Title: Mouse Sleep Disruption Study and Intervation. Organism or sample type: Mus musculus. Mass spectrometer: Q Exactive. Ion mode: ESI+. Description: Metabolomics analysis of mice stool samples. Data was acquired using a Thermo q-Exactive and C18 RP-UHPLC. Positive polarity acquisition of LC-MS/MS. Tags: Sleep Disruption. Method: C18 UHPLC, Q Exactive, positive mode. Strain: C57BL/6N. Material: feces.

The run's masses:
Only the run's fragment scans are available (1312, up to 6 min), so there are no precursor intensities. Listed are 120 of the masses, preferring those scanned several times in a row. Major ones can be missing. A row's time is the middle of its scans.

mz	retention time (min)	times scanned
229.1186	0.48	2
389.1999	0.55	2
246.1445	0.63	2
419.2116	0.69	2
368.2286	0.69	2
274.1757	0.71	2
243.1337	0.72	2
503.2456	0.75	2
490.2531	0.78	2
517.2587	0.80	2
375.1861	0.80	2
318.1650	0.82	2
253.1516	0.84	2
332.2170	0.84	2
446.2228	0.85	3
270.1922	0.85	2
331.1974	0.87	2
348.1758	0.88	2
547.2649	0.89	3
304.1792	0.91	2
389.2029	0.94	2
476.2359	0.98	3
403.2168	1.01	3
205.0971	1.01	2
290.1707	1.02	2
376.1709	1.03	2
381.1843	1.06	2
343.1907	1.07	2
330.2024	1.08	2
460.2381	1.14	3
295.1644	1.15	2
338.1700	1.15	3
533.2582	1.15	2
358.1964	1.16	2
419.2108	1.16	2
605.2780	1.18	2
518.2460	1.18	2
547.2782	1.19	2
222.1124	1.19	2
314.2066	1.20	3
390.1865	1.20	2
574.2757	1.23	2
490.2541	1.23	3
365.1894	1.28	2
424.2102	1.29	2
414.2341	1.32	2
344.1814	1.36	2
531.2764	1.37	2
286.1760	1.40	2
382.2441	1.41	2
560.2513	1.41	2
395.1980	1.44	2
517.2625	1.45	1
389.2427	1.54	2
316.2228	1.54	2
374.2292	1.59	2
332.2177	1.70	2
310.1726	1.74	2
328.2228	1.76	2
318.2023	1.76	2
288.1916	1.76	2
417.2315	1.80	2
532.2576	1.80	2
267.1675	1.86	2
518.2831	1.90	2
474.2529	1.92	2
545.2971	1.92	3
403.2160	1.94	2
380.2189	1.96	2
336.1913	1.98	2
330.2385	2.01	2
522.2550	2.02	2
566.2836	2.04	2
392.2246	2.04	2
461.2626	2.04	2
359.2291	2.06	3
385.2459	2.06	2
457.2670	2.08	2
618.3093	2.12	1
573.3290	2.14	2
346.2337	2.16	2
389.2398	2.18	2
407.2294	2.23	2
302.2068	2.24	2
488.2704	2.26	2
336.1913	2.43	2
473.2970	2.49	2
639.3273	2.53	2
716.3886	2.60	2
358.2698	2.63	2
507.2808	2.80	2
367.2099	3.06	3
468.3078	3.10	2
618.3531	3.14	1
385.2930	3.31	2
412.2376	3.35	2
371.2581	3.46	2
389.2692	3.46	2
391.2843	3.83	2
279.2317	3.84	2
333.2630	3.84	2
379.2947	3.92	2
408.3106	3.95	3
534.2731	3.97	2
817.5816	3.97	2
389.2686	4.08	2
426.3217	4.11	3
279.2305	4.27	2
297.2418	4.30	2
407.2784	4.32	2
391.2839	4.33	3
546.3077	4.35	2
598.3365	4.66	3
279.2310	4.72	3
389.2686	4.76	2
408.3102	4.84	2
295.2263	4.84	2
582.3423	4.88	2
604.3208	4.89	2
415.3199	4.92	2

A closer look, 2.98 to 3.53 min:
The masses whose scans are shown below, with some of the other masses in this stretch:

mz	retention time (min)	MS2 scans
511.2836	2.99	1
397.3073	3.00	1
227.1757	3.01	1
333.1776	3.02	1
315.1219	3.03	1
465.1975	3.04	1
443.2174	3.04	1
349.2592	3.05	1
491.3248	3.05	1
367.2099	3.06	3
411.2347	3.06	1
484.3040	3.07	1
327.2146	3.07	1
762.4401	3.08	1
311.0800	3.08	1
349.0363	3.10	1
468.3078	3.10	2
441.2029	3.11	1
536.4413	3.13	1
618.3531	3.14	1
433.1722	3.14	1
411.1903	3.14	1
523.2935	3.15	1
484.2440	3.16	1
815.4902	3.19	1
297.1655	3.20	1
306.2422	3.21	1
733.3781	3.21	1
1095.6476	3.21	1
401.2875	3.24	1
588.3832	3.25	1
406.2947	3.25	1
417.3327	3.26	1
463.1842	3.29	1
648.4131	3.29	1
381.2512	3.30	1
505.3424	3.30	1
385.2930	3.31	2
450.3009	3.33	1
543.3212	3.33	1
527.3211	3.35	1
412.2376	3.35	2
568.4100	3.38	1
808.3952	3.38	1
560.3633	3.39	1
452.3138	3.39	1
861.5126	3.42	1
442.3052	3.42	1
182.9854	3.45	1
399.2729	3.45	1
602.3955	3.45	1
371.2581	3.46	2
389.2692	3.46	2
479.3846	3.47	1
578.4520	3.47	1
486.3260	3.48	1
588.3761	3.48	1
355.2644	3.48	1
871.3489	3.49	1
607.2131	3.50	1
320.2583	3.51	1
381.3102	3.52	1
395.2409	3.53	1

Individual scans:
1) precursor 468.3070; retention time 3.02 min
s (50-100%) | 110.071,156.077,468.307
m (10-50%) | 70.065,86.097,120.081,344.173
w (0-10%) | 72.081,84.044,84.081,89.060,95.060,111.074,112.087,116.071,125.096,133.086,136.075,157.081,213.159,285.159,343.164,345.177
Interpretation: C24H42N3O6+; most likely C24H41N3O6 as [M+H]+. No structure assigned. Confidence 0.88. Likely class: Carboxylic acids and derivatives. A better scan would help confirm this.
Annotated peaks:
70.065: C4H8N+
72.081: C4H10N+
84.081: C5H10N+
86.097: C5H12N+
95.060: C5H7N2+
110.071: C5H8N3+
116.071: C5H10NO2+
136.075: C8H10NO+
156.077: C6H10N3O2+
468.307: C24H42N3O6+ precursor

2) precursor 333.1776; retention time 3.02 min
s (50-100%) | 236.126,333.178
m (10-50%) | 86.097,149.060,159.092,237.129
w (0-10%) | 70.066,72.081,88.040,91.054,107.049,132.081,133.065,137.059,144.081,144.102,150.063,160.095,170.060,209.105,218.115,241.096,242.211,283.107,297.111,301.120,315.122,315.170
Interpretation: C16H26N2NaO4+; most likely C16H26N2O4 as [M+Na]+. No structure assigned. Confidence 0.88.
Annotated peaks:
70.066: C4H8N+
72.081: C4H10N+
86.097: C5H12N+
88.040: C3H6NO2+
91.054: C7H7+
107.049: C7H7O+
132.081: C9H10N+
133.065: C9H9O+
137.059: C8H9O2+
144.081: C10H10N+
144.102: C7H14NO2+
149.060: C9H9O2+
159.092: C10H11N2+
170.060: C11H8NO+
218.115: C11H17NNaO2+
236.126: C11H19NNaO3+ loss of C5H7NO
333.178: C16H26N2NaO4+ precursor

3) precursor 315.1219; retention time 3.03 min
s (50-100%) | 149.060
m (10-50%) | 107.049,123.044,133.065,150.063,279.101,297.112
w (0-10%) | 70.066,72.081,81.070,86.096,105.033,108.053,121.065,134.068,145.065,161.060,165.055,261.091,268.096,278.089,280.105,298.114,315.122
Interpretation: C18H19O5+; most likely C18H18O5 as [M+H]+. No structure assigned. Confidence 0.98. Likely class: Furanoid lignans.
Structure candidates for C18H18O5 [M+H]+, most likely first:
4-Hydroxyenterolactone, O=C1OCC(Cc2cccc(O)c2)C1Cc1ccc(O)c(O)c1 (0.23)
4'-Hydroxyenterolactone, O=C1OCC(Cc2ccc(O)c(O)c2)C1Cc1cccc(O)c1 (0.20)
5-Hydroxyenterolactone, O=C1OCC(Cc2cccc(O)c2)C1Cc1cc(O)cc(O)c1 (0.06)
2'-Hydroxyenterolactone, O=C1OCC(Cc2cccc(O)c2O)C1Cc1cccc(O)c1 (0.05)
something else (0.46)
Annotated peaks:
105.033: C7H5O+
107.049: C7H7O+
123.044: C7H7O2+
133.065: C9H9O+
149.060: C9H9O2+
279.101: C18H15O3+ loss of 2 H2O
297.112: C18H17O4+ loss of H2O
315.122: C18H19O5+ precursor

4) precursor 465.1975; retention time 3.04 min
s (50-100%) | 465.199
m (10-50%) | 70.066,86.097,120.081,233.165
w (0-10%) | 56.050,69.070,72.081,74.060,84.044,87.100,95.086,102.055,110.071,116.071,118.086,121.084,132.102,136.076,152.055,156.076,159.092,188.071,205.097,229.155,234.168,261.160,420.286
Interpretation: C24H30N2NaO6+; most likely C24H30N2O6 as [M+Na]+. No structure assigned. This ion alone may not settle the call. Confidence 0.84.
Annotated peaks:
69.070: C5H9+
70.066: C4H8N+
72.081: C4H10N+
84.044: C4H6NO+
86.097: C5H12N+
116.071: C5H10NO2+
118.086: C5H12NO2+
132.102: C6H14NO2+
136.076: C8H10NO+
159.092: C10H11N2+
188.071: C11H10NO2+
233.165: C14H21N2O+
465.199: C24H30N2NaO6+ precursor

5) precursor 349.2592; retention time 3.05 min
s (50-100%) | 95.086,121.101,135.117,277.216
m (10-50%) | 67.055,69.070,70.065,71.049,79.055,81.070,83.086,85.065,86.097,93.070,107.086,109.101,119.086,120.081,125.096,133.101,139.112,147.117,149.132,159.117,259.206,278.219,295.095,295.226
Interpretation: Precursor loses 3 H2O to 295.226. Low-mass fragments fit 149.132 C11H17+, 147.117 C11H15+, 135.117 C10H15+, 133.101 C10H13+, 121.101 C9H13+, 119.086 C9H11+, 109.101 C8H13+, 107.086 C8H11+, 95.086 C7H11+, 93.070 C7H9+, 86.097 C5H12N+, 85.065 C5H9O+, 83.086 C6H11+, 81.070 C6H9+, 79.055 C6H7+, 71.049 C4H7O+, 70.065 C4H8N+, 69.070 C5H9+, 67.055 C5H7+. Ranked ion formulas (unconfirmed): C19H33N4O2+ 0.27. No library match.

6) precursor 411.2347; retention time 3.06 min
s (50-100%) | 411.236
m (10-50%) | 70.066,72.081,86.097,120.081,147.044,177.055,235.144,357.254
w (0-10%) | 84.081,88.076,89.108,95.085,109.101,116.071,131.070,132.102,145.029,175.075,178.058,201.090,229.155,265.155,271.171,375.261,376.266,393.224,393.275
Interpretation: Precursor loses H2O to 393.224. Low-mass fragments fit 116.071 C5H10NO2+, 109.101 C8H13+, 95.085 C7H11+, 89.108 C4H13N2+, 88.076 C4H10NO+, 86.097 C5H12N+, 84.081 C5H10N+, 72.081 C4H10N+, 70.066 C4H8N+. No confident formula. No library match.

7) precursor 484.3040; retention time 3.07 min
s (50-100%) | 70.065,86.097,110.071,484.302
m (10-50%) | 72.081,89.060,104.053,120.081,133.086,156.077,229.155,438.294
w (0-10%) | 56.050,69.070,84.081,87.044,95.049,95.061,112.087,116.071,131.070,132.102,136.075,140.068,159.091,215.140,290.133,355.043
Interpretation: Tentative composition C24H42N3O7+. A better scan would help confirm this. Confidence 0.63.
Annotated peaks:
56.050: C3H6N+
69.070: C5H9+
70.065: C4H8N+
72.081: C4H10N+
84.081: C5H10N+
86.097: C5H12N+
87.044: C4H7O2+
95.049: C6H7O+
95.061: C5H7N2+
110.071: C5H8N3+
112.087: C5H10N3+
116.071: C5H10NO2+
131.070: C6H11O3+
132.102: C6H14NO2+
136.075: C8H10NO+
156.077: C6H10N3O2+
159.091: C10H11N2+
229.155: C11H21N2O3+
438.294: C23H40N3O5+ loss of CH2O2
484.302: C24H42N3O7+ precursor

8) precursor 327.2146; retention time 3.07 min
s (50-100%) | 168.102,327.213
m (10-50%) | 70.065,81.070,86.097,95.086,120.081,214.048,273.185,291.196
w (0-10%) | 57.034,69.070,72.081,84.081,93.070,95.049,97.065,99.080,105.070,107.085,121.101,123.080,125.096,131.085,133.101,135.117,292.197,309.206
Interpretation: Low-mass fragments fit 135.117 C10H15+, 133.101 C10H13+, 131.085 C10H11+, 125.096 C8H13O+, 121.101 C9H13+, 107.085 C8H11+, 105.070 C8H9+, 97.065 C6H9O+, 95.086 C7H11+, 93.070 C7H9+, 86.097 C5H12N+, 84.081 C5H10N+, 81.070 C6H9+, 72.081 C4H10N+, 70.065 C4H8N+, 69.070 C5H9+, 57.034 C3H5O+. No confident formula. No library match.

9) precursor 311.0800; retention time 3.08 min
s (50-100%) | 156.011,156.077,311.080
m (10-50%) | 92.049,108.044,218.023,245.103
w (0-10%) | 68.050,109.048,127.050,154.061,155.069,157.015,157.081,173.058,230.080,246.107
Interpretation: Sulfadimethoxine, C12H14N4O4S, [M+H]+, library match (level 2). SMILES COc1cc(NS(=O)(=O)c2ccc(N)cc2)nc(OC)n1 The spectrum does not separate it from Sulfadoxine (COc1ncnc(NS(=O)(=O)c2ccc(N)cc2)c1OC).
Annotated peaks:
92.049: C6H6N+
108.044: C6H6NO+
127.050: C5H7N2O2+
154.061: C6H8N3O2+
156.011: C6H6NO2S+
156.077: C6H10N3O2+
218.023: C6H8N3O4S+ loss of C6H7N
245.103: C12H13N4O2+ loss of H2O2S
311.080: C12H15N4O4S+ precursor

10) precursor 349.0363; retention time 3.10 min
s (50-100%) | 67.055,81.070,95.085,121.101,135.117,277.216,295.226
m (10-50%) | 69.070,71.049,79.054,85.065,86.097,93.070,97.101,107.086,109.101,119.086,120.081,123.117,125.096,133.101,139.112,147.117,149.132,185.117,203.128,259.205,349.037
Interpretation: Appears at about the same time as scan 9, and the two masses fit one molecule, C12H14N4O4S, as [M+H]+ there and [M+K]+ here. Without that clue: Low-mass fragments fit 147.117 C11H15+, 139.112 C9H15O+, 135.117 C10H15+, 133.101 C10H13+, 123.117 C9H15+, 121.101 C9H13+, 119.086 C9H11+, 109.101 C8H13+, 107.086 C8H11+, 97.101 C7H13+, 95.085 C7H11+, 93.070 C7H9+, 86.097 C5H12N+, 85.065 C5H9O+, 81.070 C6H9+, 79.054 C6H7+, 71.049 C4H7O+, 69.070 C5H9+, 67.055 C5H7+. No confident formula. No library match.

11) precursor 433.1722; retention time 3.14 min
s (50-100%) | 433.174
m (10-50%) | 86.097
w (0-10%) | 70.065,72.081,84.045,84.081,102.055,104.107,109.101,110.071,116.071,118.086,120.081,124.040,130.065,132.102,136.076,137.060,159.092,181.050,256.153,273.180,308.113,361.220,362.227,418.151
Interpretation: Tentative composition C23H26N2NaO5+. A better scan would help confirm this. Confidence 0.66.
Annotated peaks:
70.065: C4H8N+
72.081: C4H10N+
84.081: C5H10N+
86.097: C5H12N+
102.055: C4H8NO2+
104.107: C5H14NO+
109.101: C8H13+
116.071: C5H10NO2+
118.086: C5H12NO2+
124.040: C6H6NO2+
130.065: C9H8N+
132.102: C6H14NO2+
136.076: C8H10NO+
159.092: C10H11N2+
181.050: C9H9O4+
433.174: C23H26N2NaO5+ precursor

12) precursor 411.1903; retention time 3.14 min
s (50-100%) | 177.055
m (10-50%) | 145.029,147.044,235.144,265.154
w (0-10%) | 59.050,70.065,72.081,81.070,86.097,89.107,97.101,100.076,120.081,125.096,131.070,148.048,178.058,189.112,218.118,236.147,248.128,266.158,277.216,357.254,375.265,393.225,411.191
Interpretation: Likely COc1cc(C=CC(=O)NCCCCNC(=O)C=Cc2ccc(O)cc2)ccc1O (C23H26N2O5, [M+H]+). Confidence 0.71. Likely class: Cinnamic acids and derivatives.
Structure candidates for C23H26N2O5 [M+H]+, most likely first:
COc1cc(C=CC(=O)NCCCCNC(=O)C=Cc2ccc(O)cc2)ccc1O (0.71)
Coumaroyl feruloylputrescine, COc1cc(C=CC(=O)N(CCCCN)C(=O)C=Cc2ccc(O)cc2)ccc1O (0.04)
something else (0.25)
Annotated peaks:
59.050: C3H7O+
70.065: C4H8N+
72.081: C4H10N+
86.097: C5H12N+
131.070: C6H11O3+
145.029: C9H5O2+
147.044: C9H7O2+ coumaroyl acylium
177.055: C10H9O3+ feruloyl acylium
189.112: C9H17O4+
218.118: C13H16NO2+ (piece *CCCCNC(=O)C=Cc1ccc(O)cc1)
235.144: C13H19N2O2+ (piece *NCCCCNC(=O)C=Cc1ccc(O)cc1)
265.154: C14H21N2O3+
411.191: C23H27N2O5+ precursor

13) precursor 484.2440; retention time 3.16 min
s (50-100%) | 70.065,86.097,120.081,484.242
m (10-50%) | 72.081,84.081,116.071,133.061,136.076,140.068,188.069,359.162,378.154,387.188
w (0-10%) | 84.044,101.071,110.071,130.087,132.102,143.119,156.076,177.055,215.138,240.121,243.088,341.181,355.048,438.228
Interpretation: Low-mass fragments fit 116.071 C5H10NO2+, 110.071 C5H8N3+, 86.097 C5H12N+, 84.081 C5H10N+, 84.044 C4H6NO+, 72.081 C4H10N+, 70.065 C4H8N+. No confident formula. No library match.

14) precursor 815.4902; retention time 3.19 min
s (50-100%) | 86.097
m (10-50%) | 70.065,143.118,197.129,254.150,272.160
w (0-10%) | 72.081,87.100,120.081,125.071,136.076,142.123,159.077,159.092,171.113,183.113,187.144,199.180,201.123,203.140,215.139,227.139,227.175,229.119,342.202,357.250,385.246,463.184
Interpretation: Tentative composition C37H67N8O12+. Confidence 0.70.
Annotated peaks:
70.065: C4H8N+
72.081: C4H10N+
86.097: C5H12N+
143.118: C7H15N2O+
159.077: C6H11N2O3+
159.092: C10H11N2+
171.113: C8H15N2O2+
187.144: C9H19N2O2+
197.129: C10H17N2O2+
201.123: C9H17N2O3+
215.139: C10H19N2O3+
254.150: C12H20N3O3+

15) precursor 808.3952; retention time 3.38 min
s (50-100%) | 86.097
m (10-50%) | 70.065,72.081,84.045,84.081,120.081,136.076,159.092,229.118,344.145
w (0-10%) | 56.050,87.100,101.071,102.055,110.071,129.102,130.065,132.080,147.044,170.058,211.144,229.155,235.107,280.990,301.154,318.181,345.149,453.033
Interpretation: Low-mass fragments fit 159.092 C10H11N2+, 101.071 C4H9N2O+, 86.097 C5H12N+, 84.081 C5H10N+, 84.045 C4H6NO+, 72.081 C4H10N+, 70.065 C4H8N+. No confident formula. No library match.

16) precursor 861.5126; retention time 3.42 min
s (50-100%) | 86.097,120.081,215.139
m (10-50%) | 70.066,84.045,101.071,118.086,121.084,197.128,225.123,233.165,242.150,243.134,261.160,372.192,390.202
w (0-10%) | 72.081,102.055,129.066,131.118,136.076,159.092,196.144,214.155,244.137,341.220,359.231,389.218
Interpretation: Tentative composition C42H69N8O11+. A better scan would help confirm this. Confidence 0.73.
Annotated peaks:
70.066: C4H8N+
72.081: C4H10N+
84.045: C4H6NO+
86.097: C5H12N+
101.071: C4H9N2O+
102.055: C4H8NO2+
118.086: C5H12NO2+
129.066: C5H9N2O2+
131.118: C6H15N2O+
136.076: C8H10NO+
159.092: C10H11N2+
196.144: C10H18N3O+
197.128: C10H17N2O2+
214.155: C10H20N3O2+
215.139: C10H19N2O3+
225.123: C11H17N2O3+
233.165: C14H21N2O+
242.150: C11H20N3O3+
243.134: C11H19N2O4+
261.160: C15H21N2O2+

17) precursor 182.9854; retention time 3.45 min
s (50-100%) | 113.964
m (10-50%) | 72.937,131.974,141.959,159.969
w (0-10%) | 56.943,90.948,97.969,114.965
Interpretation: Likely inorganic or metal-containing ion. Confidence 0.80.

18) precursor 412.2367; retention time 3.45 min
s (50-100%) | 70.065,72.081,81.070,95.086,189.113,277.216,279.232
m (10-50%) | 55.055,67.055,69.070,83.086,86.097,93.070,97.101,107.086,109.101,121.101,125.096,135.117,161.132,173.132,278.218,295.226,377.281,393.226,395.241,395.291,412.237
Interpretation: Low-mass fragments fit 173.132 C13H17+, 161.132 C12H17+, 135.117 C10H15+, 125.096 C8H13O+, 121.101 C9H13+, 109.101 C8H13+, 107.086 C8H11+, 97.101 C7H13+, 95.086 C7H11+, 93.070 C7H9+, 86.097 C5H12N+, 83.086 C6H11+, 81.070 C6H9+, 72.081 C4H10N+, 70.065 C4H8N+, 69.070 C5H9+, 67.055 C5H7+, 55.055 C4H7+. No confident formula. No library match.

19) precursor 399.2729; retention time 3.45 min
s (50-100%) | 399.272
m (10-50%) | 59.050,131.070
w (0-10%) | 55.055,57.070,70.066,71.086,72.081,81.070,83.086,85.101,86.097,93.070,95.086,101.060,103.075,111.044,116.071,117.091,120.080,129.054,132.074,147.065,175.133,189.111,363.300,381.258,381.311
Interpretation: Low-mass fragments fit 116.071 C5H10NO2+, 95.086 C7H11+, 93.070 C7H9+, 86.097 C5H12N+, 81.070 C6H9+, 72.081 C4H10N+, 71.086 C5H11+, 70.066 C4H8N+, 59.050 C3H7O+, 57.070 C4H9+, 55.055 C4H7+. No confident formula. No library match.

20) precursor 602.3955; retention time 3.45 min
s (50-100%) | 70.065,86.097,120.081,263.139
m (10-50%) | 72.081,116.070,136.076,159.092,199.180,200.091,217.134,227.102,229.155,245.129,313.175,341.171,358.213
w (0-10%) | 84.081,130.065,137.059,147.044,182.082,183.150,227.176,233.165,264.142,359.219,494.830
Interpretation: Low-mass fragments fit 159.092 C10H11N2+, 130.065 C9H8N+, 116.070 C5H10NO2+, 86.097 C5H12N+, 72.081 C4H10N+, 70.065 C4H8N+. No confident formula. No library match.

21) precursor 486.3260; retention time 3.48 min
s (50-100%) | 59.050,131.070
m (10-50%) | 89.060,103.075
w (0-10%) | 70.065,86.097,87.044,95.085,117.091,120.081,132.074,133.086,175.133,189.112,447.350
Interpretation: Low-mass fragments fit 117.091 C6H13O2+, 89.060 C4H9O2+, 86.097 C5H12N+, 59.050 C3H7O+. Ranked ion formulas (unconfirmed): C22H48NO10+ 0.38; C26H48NO5S+ 0.08. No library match.

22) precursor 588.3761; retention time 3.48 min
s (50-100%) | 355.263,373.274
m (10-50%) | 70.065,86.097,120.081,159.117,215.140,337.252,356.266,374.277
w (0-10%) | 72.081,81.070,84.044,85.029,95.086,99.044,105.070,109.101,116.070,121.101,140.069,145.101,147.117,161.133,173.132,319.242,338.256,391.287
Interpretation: Tentative composition C30H54NO10+. A better scan would help confirm this. Much of the strong signal is not assigned to this ion.

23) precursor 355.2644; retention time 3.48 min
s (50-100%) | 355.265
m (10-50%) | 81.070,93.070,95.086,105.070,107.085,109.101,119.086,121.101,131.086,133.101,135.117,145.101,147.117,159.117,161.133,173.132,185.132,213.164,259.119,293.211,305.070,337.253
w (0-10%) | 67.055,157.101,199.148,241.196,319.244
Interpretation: Precursor loses H2O to 337.253, 2 H2O to 319.244. Low-mass fragments fit 173.132 C13H17+, 161.133 C12H17+, 159.117 C12H15+, 157.101 C12H13+, 147.117 C11H15+, 145.101 C11H13+, 135.117 C10H15+, 133.101 C10H13+, 131.086 C10H11+, 121.101 C9H13+, 119.086 C9H11+, 109.101 C8H13+, 107.085 C8H11+, 105.070 C8H9+, 95.086 C7H11+, 93.070 C7H9+, 81.070 C6H9+, 67.055 C5H7+. No confident formula. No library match.

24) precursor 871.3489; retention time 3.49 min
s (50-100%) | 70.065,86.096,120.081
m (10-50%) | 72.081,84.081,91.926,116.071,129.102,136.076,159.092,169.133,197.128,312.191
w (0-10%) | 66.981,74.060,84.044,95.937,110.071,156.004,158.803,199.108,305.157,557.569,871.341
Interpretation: Low-mass fragments fit 116.071 C5H10NO2+, 86.096 C5H12N+, 84.081 C5H10N+, 84.044 C4H6NO+, 74.060 C3H8NO+, 72.081 C4H10N+, 70.065 C4H8N+. No confident formula. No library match.

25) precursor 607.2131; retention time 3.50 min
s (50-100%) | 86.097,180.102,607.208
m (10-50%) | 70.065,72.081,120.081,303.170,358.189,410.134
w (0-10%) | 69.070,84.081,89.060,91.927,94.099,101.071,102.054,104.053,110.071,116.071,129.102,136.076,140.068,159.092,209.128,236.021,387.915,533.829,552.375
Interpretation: Low-mass fragments fit 159.092 C10H11N2+, 129.102 C6H13N2O+, 116.071 C5H10NO2+, 110.071 C5H8N3+, 89.060 C4H9O2+, 86.097 C5H12N+, 84.081 C5H10N+, 72.081 C4H10N+, 70.065 C4H8N+. Ranked ion formulas (unconfirmed): C28H35N2O13+ 0.23. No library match.

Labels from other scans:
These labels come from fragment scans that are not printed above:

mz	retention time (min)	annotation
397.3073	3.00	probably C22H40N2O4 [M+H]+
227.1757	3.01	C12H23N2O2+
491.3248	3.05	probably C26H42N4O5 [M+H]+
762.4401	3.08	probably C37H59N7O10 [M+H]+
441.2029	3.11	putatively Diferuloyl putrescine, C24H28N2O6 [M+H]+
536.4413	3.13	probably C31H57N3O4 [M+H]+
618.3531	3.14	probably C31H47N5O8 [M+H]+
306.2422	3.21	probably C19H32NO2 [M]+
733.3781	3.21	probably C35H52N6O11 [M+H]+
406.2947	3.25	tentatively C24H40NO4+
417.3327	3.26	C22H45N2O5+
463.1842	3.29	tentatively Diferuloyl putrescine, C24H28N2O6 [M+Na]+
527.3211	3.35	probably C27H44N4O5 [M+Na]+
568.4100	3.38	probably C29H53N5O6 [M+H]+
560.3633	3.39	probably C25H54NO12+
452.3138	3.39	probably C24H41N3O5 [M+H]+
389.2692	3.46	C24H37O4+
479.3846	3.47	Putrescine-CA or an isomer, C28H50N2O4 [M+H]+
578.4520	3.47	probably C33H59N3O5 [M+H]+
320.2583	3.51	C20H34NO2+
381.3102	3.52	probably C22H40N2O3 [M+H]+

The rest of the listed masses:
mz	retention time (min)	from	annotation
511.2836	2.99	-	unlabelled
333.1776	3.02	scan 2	probably C16H26N2O4 [M+Na]+
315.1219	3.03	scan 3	probably C18H18O5 [M+H]+
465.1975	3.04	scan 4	probably C24H30N2O6 [M+Na]+
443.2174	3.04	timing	probably [M+H]+ of the molecule that gives 465.1975 (C24H30N2O6)
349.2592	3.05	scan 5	unlabelled
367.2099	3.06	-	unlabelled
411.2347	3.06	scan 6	unlabelled
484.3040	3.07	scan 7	tentatively C24H42N3O7+
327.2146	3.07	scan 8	unlabelled
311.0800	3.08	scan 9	putatively Sulfadimethoxine or an isomer, C12H14N4O4S [M+H]+, often an added standard
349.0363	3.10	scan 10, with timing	probably [M+K]+ of the molecule that gives 311.0800 (putatively Sulfadimethoxine or an isomer), often an added standard
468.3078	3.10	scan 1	probably C24H41N3O6 [M+H]+
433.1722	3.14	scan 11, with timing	probably [M+Na]+ of the molecule that gives 411.1903 (C23H26N2O5)
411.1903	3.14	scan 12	likely COc1cc(C=CC(=O)NCCCCNC(=O)C=Cc2ccc(O)cc2)ccc1O, C23H26N2O5 [M+H]+
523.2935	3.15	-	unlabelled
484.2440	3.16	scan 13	unlabelled
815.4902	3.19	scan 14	tentatively C37H67N8O12+
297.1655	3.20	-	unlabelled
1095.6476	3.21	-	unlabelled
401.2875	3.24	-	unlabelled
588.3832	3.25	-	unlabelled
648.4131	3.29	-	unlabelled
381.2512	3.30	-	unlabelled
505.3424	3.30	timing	probably [M+H]+ of the molecule that gives 527.3211 (C27H44N4O5)
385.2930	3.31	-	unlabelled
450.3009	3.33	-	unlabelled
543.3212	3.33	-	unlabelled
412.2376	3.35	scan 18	unlabelled
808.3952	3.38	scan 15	unlabelled
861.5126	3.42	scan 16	tentatively C42H69N8O11+
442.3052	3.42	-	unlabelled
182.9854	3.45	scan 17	probably an inorganic or metal-containing ion
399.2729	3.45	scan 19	unlabelled
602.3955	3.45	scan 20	unlabelled
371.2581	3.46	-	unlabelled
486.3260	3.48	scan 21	unlabelled
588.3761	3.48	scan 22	tentatively C30H54NO10+ (the spectrum may be mixed)
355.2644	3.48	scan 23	unlabelled
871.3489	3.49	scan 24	unlabelled
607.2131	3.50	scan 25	unlabelled
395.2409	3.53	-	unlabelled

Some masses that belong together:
- At 3.04 min, 2 masses probably come from one molecule, C24H30N2O6: 465.1975 [M+Na]+ and 443.2174 [M+H]+.
- At 3.08 min, 2 masses probably come from one molecule, putatively Sulfadimethoxine or an isomer (C12H14N4O4S), often an added standard: 311.0800 [M+H]+ and 349.0363 [M+K]+.
- At 3.14 min, 2 masses probably come from one molecule, likely COc1cc(C=CC(=O)NCCCCNC(=O)C=Cc2ccc(O)cc2)ccc1O (C23H26N2O5): 411.1903 [M+H]+ and 433.1722 [M+Na]+.
- At 3.35 min, 2 masses probably come from one molecule, C27H44N4O5: 527.3211 [M+Na]+ and 505.3424 [M+H]+.